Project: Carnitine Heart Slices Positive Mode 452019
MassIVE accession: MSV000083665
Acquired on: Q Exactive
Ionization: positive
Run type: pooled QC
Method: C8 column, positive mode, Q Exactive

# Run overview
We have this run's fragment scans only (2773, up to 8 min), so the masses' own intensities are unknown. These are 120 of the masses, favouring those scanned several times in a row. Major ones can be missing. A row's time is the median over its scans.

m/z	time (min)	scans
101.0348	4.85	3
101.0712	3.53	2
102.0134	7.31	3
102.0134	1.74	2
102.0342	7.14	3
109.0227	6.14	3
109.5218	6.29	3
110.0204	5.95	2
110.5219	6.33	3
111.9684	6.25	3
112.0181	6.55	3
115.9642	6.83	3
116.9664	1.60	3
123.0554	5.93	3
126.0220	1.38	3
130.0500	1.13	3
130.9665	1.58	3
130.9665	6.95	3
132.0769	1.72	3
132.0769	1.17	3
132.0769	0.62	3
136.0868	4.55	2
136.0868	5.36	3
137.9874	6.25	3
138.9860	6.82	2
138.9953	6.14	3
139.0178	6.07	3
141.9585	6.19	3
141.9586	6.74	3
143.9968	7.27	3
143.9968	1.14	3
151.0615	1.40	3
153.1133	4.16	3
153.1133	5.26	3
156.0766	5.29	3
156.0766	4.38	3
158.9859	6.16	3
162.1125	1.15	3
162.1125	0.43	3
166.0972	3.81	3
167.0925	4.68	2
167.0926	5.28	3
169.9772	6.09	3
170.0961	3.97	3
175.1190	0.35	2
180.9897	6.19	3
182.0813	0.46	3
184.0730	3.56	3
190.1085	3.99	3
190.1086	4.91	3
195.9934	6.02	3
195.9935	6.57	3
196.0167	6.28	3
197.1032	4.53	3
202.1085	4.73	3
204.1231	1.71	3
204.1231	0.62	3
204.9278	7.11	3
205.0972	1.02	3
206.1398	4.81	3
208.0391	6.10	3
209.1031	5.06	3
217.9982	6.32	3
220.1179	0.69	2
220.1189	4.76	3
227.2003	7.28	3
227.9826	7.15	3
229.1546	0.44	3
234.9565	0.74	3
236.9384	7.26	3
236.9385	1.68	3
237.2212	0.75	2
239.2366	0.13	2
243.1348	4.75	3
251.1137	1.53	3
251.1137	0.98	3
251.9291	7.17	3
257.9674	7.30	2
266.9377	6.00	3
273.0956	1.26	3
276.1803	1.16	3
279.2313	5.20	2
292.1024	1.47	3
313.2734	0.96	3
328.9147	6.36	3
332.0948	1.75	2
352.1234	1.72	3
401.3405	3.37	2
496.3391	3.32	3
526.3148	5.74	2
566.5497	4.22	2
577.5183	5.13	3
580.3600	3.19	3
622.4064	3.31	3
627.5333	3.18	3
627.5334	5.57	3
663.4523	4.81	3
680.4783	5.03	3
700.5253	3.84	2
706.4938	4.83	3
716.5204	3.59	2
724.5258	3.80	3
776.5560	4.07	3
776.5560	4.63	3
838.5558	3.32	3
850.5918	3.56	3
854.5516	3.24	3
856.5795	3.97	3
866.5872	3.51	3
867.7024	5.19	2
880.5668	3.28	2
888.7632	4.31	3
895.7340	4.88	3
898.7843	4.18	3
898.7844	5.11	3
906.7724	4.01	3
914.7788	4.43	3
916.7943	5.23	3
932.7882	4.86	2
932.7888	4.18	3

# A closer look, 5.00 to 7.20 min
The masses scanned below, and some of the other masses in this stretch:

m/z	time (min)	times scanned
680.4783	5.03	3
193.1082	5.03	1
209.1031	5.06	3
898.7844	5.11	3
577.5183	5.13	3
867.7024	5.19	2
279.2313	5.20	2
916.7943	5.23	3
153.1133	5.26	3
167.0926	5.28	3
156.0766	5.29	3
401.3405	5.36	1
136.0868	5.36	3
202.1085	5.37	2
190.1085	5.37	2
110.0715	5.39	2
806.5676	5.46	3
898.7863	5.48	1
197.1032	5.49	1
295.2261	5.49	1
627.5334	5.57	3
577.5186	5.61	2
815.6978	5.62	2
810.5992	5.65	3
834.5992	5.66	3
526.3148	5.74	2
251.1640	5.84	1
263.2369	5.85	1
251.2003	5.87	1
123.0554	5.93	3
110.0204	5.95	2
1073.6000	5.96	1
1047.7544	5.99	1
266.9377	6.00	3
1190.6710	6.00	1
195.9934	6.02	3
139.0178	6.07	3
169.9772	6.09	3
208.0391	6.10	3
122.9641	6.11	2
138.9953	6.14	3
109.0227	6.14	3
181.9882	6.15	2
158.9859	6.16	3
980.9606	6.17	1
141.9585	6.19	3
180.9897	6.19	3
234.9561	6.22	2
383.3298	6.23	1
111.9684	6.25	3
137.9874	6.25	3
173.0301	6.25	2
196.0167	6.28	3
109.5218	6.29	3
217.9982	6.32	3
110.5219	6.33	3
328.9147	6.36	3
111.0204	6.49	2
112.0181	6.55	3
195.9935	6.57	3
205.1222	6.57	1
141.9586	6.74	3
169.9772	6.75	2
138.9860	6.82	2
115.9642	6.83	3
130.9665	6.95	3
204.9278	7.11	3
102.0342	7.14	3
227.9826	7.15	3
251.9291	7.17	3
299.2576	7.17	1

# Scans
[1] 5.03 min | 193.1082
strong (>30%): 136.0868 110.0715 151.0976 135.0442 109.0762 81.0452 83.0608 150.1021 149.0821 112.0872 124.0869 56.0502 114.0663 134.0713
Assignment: Composition C9H13N4O+; not identified further. Another ion of the same compound would help confirm this. Estimated probability 0.90.
Peaks:
  m/z 56.0502 C3H6N+
  m/z 81.0452 C4H5N2+
  m/z 83.0608 C4H7N2+
  m/z 109.0762 C6H9N2+ loss of C3H4N2O
  m/z 110.0715 C5H8N3+ loss of C4H5NO
  m/z 112.0872 C5H10N3+ loss of C4H3NO
  m/z 114.0663 C4H8N3O+ loss of C5H5N
  m/z 124.0869 C6H10N3+ loss of C3H3NO
  m/z 134.0713 C7H8N3+ loss of C2H5NO
  m/z 136.0868 C7H10N3+ loss of C2H3NO
  m/z 149.0821 C7H9N4+ loss of C2H4O
  m/z 150.1021 C8H12N3+ loss of HNCO
  m/z 151.0976 C7H11N4+ loss of C2H2O

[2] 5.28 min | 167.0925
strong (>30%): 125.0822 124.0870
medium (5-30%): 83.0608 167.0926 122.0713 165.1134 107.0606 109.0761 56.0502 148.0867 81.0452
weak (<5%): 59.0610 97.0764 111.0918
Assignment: C7H11N4O+; most likely C7H10N4O as [M+H]+. No structure assigned. Estimated probability 0.70.
Peaks:
  m/z 56.0502 C3H6N+
  m/z 59.0610 C2H7N2+
  m/z 81.0452 C4H5N2+ loss of C3H6N2O
  m/z 83.0608 C4H7N2+ loss of C3H4N2O
  m/z 97.0764 C5H9N2+ loss of C2H2N2O
  m/z 107.0606 C6H7N2+ loss of CH4N2O
  m/z 109.0761 C6H9N2+ loss of CH2N2O
  m/z 111.0918 C6H11N2+ loss of CN2O
  m/z 122.0713 C6H8N3+ loss of CH3NO
  m/z 124.0870 C6H10N3+ loss of HNCO
  m/z 125.0822 C5H9N4+ loss of C2H2O
  m/z 167.0926 C7H11N4O+ precursor

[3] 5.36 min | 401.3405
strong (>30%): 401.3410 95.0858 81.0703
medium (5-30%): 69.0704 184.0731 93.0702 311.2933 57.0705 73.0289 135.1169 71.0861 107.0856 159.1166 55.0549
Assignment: Formula C27H44O2, ion [M+H]+. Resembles 7-Oxocholesterol (CC(C)CCCC(C)C1CCC2C3C(=O)C=C4CC(O)CCC4(C)C3CCC12C) but not peak for peak; possibly an isomer.
Peaks:
  m/z 55.0549 C4H7+
  m/z 57.0705 C4H9+
  m/z 69.0704 C5H9+
  m/z 71.0861 C5H11+
  m/z 81.0703 C6H9+
  m/z 93.0702 C7H9+
  m/z 95.0858 C7H11+
  m/z 107.0856 C8H11+
  m/z 135.1169 C10H15+
  m/z 159.1166 C12H15+
  m/z 401.3410 C27H45O2+ precursor

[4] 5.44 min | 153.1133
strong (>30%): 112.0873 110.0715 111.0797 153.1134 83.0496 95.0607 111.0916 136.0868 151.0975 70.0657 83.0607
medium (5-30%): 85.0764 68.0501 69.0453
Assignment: Composition C7H13N4+; not identified further. Estimated probability 0.94.
Peaks:
  m/z 68.0501 C4H6N+ loss of C3H7N3
  m/z 69.0453 C3H5N2+ loss of C4H8N2
  m/z 70.0657 C4H8N+ loss of C3H5N3
  m/z 83.0607 C4H7N2+ loss of C3H6N2
  m/z 85.0764 C4H9N2+ loss of C3H4N2
  m/z 95.0607 C5H7N2+ loss of C2H6N2
  m/z 110.0715 C5H8N3+ loss of C2H5N
  m/z 111.0916 C6H11N2+ loss of CH2N2
  m/z 112.0873 C5H10N3+ loss of C2H3N
  m/z 136.0868 C7H10N3+ loss of NH3
  m/z 153.1134 C7H13N4+ precursor

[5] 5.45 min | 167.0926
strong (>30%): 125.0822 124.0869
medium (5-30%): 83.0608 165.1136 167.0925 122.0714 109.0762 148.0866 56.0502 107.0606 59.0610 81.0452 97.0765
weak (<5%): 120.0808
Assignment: C7H11N4O+; most likely C7H10N4O as [M+H]+. No structure assigned. Estimated probability 0.91. Class: Organonitrogen compounds.
Peaks:
  m/z 56.0502 C3H6N+
  m/z 59.0610 C2H7N2+
  m/z 81.0452 C4H5N2+ loss of C3H6N2O
  m/z 83.0608 C4H7N2+ loss of C3H4N2O
  m/z 97.0765 C5H9N2+ loss of C2H2N2O
  m/z 107.0606 C6H7N2+ loss of CH4N2O
  m/z 109.0762 C6H9N2+ loss of CH2N2O
  m/z 122.0714 C6H8N3+ loss of CH3NO
  m/z 124.0869 C6H10N3+ loss of HNCO
  m/z 125.0822 C5H9N4+ loss of C2H2O
  m/z 167.0925 C7H11N4O+ precursor
Structure candidates for C7H10N4O [M+H]+, most likely first:
  CC(=O)Nc1nc(C)nc(C)n1 (in silico) 6%
  CC(=O)Nc1nnc(C)c(C)n1 (in silico) 5%
  N-[6-(methylamino)pyrimidin-4-yl]acetamide, CNc1cc(NC(C)=O)ncn1 4%
  not listed 85%

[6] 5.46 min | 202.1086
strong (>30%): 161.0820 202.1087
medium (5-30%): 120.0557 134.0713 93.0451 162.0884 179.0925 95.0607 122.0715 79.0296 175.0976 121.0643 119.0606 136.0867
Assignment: Composition C10H12N5+; not identified further. Estimated probability 0.99.
Peaks:
  m/z 79.0296 C4H3N2+
  m/z 93.0451 C5H5N2+
  m/z 95.0607 C5H7N2+
  m/z 119.0606 C7H7N2+ loss of C3H5N3
  m/z 120.0557 C6H6N3+ loss of C4H6N2
  m/z 122.0715 C6H8N3+ loss of C4H4N2
  m/z 134.0713 C7H8N3+ loss of C3H4N2
  m/z 136.0867 C7H10N3+ loss of C3H2N2
  m/z 161.0820 C8H9N4+ loss of C2H3N
  m/z 175.0976 C9H11N4+ loss of HCN
  m/z 202.1087 C10H12N5+ precursor

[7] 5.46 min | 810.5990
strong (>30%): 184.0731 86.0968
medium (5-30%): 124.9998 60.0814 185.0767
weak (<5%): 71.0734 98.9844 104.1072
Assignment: Lipid: PC 38:4 (C46H84NO8P, [M+H]+). Sum composition; the individual chains are not resolved.
Peaks:
  m/z 60.0814 C3H10N+
  m/z 86.0968 C5H12N+
  m/z 124.9998 C2H6O4P+
  m/z 184.0731 C5H15NO4P+

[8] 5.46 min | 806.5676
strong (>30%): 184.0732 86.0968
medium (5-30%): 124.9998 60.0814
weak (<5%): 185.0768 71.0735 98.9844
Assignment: Fragments are those of a phosphatidylcholine. Mass fits PC 38:6, C46H80NO8P, as [M+H]+.
Peaks:
  m/z 60.0814 C3H10N+
  m/z 86.0968 C5H12N+
  m/z 124.9998 C2H6O4P+
  m/z 184.0732 C5H15NO4P+

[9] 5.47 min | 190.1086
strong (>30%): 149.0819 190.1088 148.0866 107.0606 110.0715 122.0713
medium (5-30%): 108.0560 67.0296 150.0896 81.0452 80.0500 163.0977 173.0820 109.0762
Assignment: Composition C9H12N5+; not identified further. Estimated probability 0.97.
Peaks:
  m/z 67.0296 C3H3N2+
  m/z 80.0500 C5H6N+
  m/z 81.0452 C4H5N2+
  m/z 107.0606 C6H7N2+ loss of C3H5N3
  m/z 108.0560 C5H6N3+ loss of C4H6N2
  m/z 109.0762 C6H9N2+ loss of C3H3N3
  m/z 110.0715 C5H8N3+ loss of C4H4N2
  m/z 122.0713 C6H8N3+ loss of C3H4N2
  m/z 148.0866 C8H10N3+ loss of CH2N2
  m/z 149.0819 C7H9N4+ loss of C2H3N
  m/z 163.0977 C8H11N4+ loss of HCN
  m/z 173.0820 C9H9N4+ loss of NH3
  m/z 190.1088 C9H12N5+ precursor

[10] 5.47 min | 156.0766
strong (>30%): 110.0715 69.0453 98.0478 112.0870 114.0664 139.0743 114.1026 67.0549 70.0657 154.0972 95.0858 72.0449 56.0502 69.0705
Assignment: C6H10N3O2+; most likely C6H9N3O2 as [M+H]+. No structure assigned. Estimated probability 0.91.
Peaks:
  m/z 56.0502 C3H6N+
  m/z 67.0549 C5H7+ loss of CH3N3O2
  m/z 69.0453 C3H5N2+ loss of C3H5NO2
  m/z 69.0705 C5H9+ loss of CHN3O2
  m/z 70.0657 C4H8N+ loss of C2H2N2O2
  m/z 72.0449 C3H6NO+ loss of C3H4N2O
  m/z 110.0715 C5H8N3+ loss of CH2O2
  m/z 112.0870 C5H10N3+ loss of CO2
  m/z 114.0664 C4H8N3O+ loss of C2H2O
  m/z 139.0743 C6H9N3O+•
Structure candidates for C6H9N3O2 [M+H]+, most likely first:
  histidine, NC(Cc1c[nH]cn1)C(=O)O 28%
  not listed 72%

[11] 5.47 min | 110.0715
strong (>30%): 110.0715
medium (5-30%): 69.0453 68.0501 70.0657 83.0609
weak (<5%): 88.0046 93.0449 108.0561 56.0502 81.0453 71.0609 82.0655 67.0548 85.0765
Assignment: Composition C5H8N3+; not identified further. Estimated probability 1.00.
Peaks:
  m/z 56.0502 C3H6N+ loss of C2H2N2
  m/z 68.0501 C4H6N+ loss of CH2N2
  m/z 69.0453 C3H5N2+ loss of C2H3N
  m/z 70.0657 C4H8N+ loss of CN2
  m/z 71.0609 C3H7N2+ loss of C2HN
  m/z 81.0453 C4H5N2+ loss of CH3N
  m/z 83.0609 C4H7N2+ loss of HCN
  m/z 93.0449 C5H5N2+ loss of NH3

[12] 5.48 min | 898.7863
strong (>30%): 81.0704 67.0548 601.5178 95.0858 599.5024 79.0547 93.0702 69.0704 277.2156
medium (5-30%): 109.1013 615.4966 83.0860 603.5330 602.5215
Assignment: [M+NH4]+ of TG 54:5, C57H100O6 (rule-based lipid annotation).
Peaks:
  m/z 67.0548 C5H7+
  m/z 69.0704 C5H9+
  m/z 79.0547 C6H7+
  m/z 81.0704 C6H9+
  m/z 83.0860 C6H11+
  m/z 93.0702 C7H9+
  m/z 95.0858 C7H11+
  m/z 109.1013 C8H13+
  m/z 277.2156 C18H29O2+
  m/z 599.5024 C39H67O4+
  m/z 601.5178 C39H69O4+

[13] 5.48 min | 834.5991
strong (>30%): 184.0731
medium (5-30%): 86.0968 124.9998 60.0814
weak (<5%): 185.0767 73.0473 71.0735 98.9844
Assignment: PC 40:6, C48H84NO8P, [M+H]+; phosphatidylcholine by its class-specific fragments.
Peaks:
  m/z 60.0814 C3H10N+
  m/z 86.0968 C5H12N+
  m/z 124.9998 C2H6O4P+
  m/z 184.0731 C5H15NO4P+

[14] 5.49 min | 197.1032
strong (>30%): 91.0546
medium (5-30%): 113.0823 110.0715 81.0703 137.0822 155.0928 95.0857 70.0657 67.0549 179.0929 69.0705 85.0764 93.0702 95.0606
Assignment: Composition C8H13N4O2+; not identified further. Another ion of the same compound would help confirm this. Estimated probability 0.93.
Peaks:
  m/z 67.0549 C5H7+
  m/z 69.0705 C5H9+
  m/z 70.0657 C4H8N+
  m/z 81.0703 C6H9+
  m/z 85.0764 C4H9N2+
  m/z 95.0606 C5H7N2+
  m/z 110.0715 C5H8N3+ loss of C3H5NO2
  m/z 113.0823 C4H9N4+ loss of C4H4O2
  m/z 137.0822 C6H9N4+ loss of C2H4O2
  m/z 155.0928 C6H11N4O+ loss of C2H2O
  m/z 179.0929 C8H11N4O+ loss of H2O

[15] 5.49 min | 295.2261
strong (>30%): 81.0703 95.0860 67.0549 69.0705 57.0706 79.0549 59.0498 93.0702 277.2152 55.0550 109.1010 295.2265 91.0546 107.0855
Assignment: Composition C18H31O3+; not identified further. Estimated probability 1.00.
Peaks:
  m/z 55.0550 C4H7+
  m/z 57.0706 C4H9+
  m/z 59.0498 C3H7O+
  m/z 67.0549 C5H7+
  m/z 69.0705 C5H9+
  m/z 79.0549 C6H7+
  m/z 81.0703 C6H9+
  m/z 91.0546 C7H7+
  m/z 93.0702 C7H9+
  m/z 95.0860 C7H11+
  m/z 107.0855 C8H11+
  m/z 109.1010 C8H13+
  m/z 295.2265 C18H31O3+ precursor

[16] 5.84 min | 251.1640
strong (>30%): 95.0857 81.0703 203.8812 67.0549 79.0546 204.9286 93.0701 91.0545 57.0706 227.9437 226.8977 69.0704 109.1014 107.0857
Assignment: Composition C15H23O3+; not identified further. Estimated probability 0.99.
Peaks:
  m/z 57.0706 C4H9+
  m/z 67.0549 C5H7+
  m/z 69.0704 C5H9+
  m/z 79.0546 C6H7+
  m/z 81.0703 C6H9+
  m/z 91.0545 C7H7+
  m/z 93.0701 C7H9+
  m/z 95.0857 C7H11+
  m/z 107.0857 C8H11+
  m/z 109.1014 C8H13+

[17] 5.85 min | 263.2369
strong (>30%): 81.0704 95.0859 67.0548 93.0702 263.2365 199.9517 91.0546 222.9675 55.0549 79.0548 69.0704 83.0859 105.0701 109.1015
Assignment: Composition C18H31O+; not identified further. Estimated probability 1.00.
Peaks:
  m/z 55.0549 C4H7+
  m/z 67.0548 C5H7+
  m/z 69.0704 C5H9+
  m/z 79.0548 C6H7+
  m/z 81.0704 C6H9+
  m/z 83.0859 C6H11+
  m/z 91.0546 C7H7+
  m/z 93.0702 C7H9+
  m/z 95.0859 C7H11+
  m/z 105.0701 C8H9+
  m/z 109.1015 C8H13+
  m/z 263.2365 C18H31O+ precursor

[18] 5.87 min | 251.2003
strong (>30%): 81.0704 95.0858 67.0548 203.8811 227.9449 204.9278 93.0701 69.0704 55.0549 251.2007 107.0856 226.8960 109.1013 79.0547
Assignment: C16H27O2+; most likely C16H26O2 as [M+H]+. No structure assigned. Estimated probability 1.00.
Peaks:
  m/z 55.0549 C4H7+
  m/z 67.0548 C5H7+
  m/z 69.0704 C5H9+
  m/z 79.0547 C6H7+
  m/z 81.0704 C6H9+
  m/z 93.0701 C7H9+
  m/z 95.0858 C7H11+
  m/z 107.0856 C8H11+
  m/z 109.1013 C8H13+
  m/z 251.2007 C16H27O2+ precursor
Structure candidates for C16H26O2 [M+H]+, most likely first:
  Sclareolide, CC1(C)CCCC2(C)C1CCC1(C)OC(=O)CC12 19%
  COC(=O)C1C(C)=CCC2C(C)(C)CCCC12C 3%
  not listed 78%

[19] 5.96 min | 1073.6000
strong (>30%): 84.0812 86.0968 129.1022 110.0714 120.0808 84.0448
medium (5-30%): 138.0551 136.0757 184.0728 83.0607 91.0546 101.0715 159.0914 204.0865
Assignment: Tentatively the lipid LPS 18:0 (C24H48NO9P, [2M+Na]+). Another ion of the same compound would help confirm this. Estimated probability 0.82.
Peaks:
  m/z 83.0607 C4H7N2+
  m/z 84.0448 C4H6NO+
  m/z 84.0812 C5H10N+
  m/z 86.0968 C5H12N+
  m/z 91.0546 C7H7+
  m/z 101.0715 C4H9N2O+
  m/z 120.0808 C8H10N+
  m/z 129.1022 C6H13N2O+
  m/z 136.0757 C8H10NO+
  m/z 138.0551 C7H8NO2+
  m/z 204.0865 C8H14NO5+

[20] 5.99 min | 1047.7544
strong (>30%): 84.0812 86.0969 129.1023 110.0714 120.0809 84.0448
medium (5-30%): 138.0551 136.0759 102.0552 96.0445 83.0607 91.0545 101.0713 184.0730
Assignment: Low-mass fragments fit 136.0759 C8H10NO+, 120.0809 C8H10N+, 110.0714 C5H8N3+, 102.0552 C4H8NO2+, 101.0713 C4H9N2O+, 96.0445 C5H6NO+, 91.0545 C7H7+, 86.0969 C5H12N+, 84.0812 C5H10N+, 84.0448 C4H6NO+, 83.0607 C4H7N2+. Commonly read as 136.0759 (tyrosine immonium), 120.0809 (phenylalanine immonium), 110.0714 (histidine immonium), though other structures fit.

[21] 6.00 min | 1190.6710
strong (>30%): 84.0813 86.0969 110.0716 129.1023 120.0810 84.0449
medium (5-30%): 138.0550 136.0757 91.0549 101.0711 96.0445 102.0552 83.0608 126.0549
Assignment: Low-mass fragments fit 120.0810 C8H10N+, 110.0716 C5H8N3+, 102.0552 C4H8NO2+, 101.0711 C4H9N2O+, 96.0445 C5H6NO+, 91.0549 C7H7+, 86.0969 C5H12N+, 84.0813 C5H10N+, 84.0449 C4H6NO+, 83.0608 C4H7N2+. Commonly read as 120.0810 (phenylalanine immonium), 110.0716 (histidine immonium), 84.0813 (lysine or pipecolate immonium), though other structures fit.

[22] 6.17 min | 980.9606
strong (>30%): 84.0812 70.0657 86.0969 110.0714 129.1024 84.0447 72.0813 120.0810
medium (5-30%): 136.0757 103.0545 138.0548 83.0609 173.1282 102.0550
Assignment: Low-mass fragments fit 129.1024 C6H13N2O+, 120.0810 C8H10N+, 110.0714 C5H8N3+, 103.0545 C8H7+, 102.0550 C4H8NO2+, 86.0969 C5H12N+, 84.0812 C5H10N+, 84.0447 C4H6NO+, 83.0609 C4H7N2+, 72.0813 C4H10N+, 70.0657 C4H8N+. Commonly read as 120.0810 (phenylalanine immonium), 110.0714 (histidine immonium), 86.0969 (leucine or isoleucine immonium), though other structures fit.

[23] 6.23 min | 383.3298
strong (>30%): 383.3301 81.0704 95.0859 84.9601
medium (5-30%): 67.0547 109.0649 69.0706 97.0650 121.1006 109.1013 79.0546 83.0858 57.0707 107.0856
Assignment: Composition C27H43O+; not identified further. Estimated probability 1.00. Class: Steroids and steroid derivatives.
Peaks:
  m/z 57.0707 C4H9+
  m/z 67.0547 C5H7+
  m/z 69.0706 C5H9+
  m/z 79.0546 C6H7+
  m/z 81.0704 C6H9+
  m/z 83.0858 C6H11+
  m/z 95.0859 C7H11+
  m/z 97.0650 C6H9O+
  m/z 107.0856 C8H11+
  m/z 109.0649 C7H9O+
  m/z 109.1013 C8H13+
  m/z 121.1006 C9H13+
  m/z 383.3301 C27H43O+ precursor
Structure candidates for C27H42O [M+H]+, most likely first:
  CC(C)CCCC(C)C1CCC2C3CCC4=CC(=O)C=CC4(C)C3CCC12C 15%
  3,5-cholestadien-7-one, CC(C)CCCC(C)C1CCC2C3C(=O)C=C4C=CCCC4(C)C3CCC12C 11%
  not listed 74%

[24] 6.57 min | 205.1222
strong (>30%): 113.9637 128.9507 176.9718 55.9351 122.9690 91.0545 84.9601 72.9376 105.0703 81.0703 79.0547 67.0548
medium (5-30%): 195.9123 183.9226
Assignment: Best ion formula, uncertain: C13H17O2+. The call may need more than this one scan. Some main peaks are unassigned, so the spectrum may be mixed.

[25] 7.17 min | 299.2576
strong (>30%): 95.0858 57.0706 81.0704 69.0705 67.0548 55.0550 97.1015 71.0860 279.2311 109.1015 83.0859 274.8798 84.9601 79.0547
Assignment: Composition C18H35O3+; not identified further. Estimated probability 0.99.
Peaks:
  m/z 55.0550 C4H7+
  m/z 57.0706 C4H9+
  m/z 67.0548 C5H7+
  m/z 69.0705 C5H9+
  m/z 71.0860 C5H11+
  m/z 79.0547 C6H7+
  m/z 81.0704 C6H9+
  m/z 83.0859 C6H11+
  m/z 95.0858 C7H11+
  m/z 97.1015 C7H13+
  m/z 109.1015 C8H13+

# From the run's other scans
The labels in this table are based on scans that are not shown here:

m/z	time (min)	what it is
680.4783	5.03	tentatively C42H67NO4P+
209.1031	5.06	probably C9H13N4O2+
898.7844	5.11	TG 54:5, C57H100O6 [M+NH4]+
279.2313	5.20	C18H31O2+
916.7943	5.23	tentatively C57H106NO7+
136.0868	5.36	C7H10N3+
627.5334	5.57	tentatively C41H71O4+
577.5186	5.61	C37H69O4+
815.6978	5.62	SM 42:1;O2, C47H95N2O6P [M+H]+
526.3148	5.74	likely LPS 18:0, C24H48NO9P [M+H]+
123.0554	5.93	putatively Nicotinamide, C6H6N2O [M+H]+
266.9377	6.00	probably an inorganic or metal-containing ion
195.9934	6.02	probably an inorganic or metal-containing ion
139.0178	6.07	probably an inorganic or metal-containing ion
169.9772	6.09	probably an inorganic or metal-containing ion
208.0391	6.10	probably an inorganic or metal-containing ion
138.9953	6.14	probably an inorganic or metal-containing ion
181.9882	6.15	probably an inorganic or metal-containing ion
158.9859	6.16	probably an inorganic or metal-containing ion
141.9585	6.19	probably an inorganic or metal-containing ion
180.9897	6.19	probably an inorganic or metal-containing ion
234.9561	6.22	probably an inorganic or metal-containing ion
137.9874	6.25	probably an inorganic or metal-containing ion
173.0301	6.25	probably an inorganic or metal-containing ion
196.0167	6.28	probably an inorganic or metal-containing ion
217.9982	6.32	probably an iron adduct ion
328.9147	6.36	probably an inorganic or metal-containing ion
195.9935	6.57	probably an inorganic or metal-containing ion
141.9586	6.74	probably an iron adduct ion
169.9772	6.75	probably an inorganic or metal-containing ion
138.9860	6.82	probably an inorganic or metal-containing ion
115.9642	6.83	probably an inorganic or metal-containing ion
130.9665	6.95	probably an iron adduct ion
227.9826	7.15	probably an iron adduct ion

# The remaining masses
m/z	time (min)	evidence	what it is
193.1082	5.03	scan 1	probably C9H13N4O+
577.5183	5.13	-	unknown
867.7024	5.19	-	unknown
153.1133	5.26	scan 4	C7H13N4+
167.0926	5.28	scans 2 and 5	probably C7H10N4O [M+H]+
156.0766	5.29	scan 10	probably C6H9N3O2 [M+H]+
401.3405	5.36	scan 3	tentatively 7-Oxocholesterol or an isomer, C27H44O2 [M+H]+
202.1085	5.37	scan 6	C10H12N5+
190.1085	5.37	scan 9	C9H12N5+
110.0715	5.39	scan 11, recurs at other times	C5H8N3+ (perhaps background, or a peak's tail)
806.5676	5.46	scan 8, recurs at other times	PC 38:6, C46H80NO8P [M+H]+ (perhaps background, or a peak's tail)
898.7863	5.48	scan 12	TG 54:5, C57H100O6 [M+NH4]+
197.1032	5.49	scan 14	probably C8H13N4O2+
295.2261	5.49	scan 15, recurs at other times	C18H31O3+ (perhaps background, or a peak's tail)
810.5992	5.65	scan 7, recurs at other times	PC 38:4, C46H84NO8P [M+H]+ (perhaps background, or a peak's tail)
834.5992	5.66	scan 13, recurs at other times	PC 40:6, C48H84NO8P [M+H]+ (perhaps background, or a peak's tail)
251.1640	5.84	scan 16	C15H23O3+
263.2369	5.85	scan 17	C18H31O+
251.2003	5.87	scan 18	probably C16H26O2 [M+H]+
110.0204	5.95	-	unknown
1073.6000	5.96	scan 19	tentatively LPS 18:0, C24H48NO9P [2M+Na]+
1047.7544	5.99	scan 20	unknown
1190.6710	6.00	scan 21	unknown
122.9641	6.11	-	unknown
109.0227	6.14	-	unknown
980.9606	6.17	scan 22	unknown
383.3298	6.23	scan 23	C27H43O+
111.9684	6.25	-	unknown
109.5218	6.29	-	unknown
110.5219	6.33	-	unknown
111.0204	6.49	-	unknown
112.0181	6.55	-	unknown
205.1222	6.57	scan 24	tentatively C13H17O2+ (the spectrum may be mixed)
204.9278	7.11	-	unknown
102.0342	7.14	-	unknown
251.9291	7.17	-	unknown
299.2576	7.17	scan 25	C18H35O3+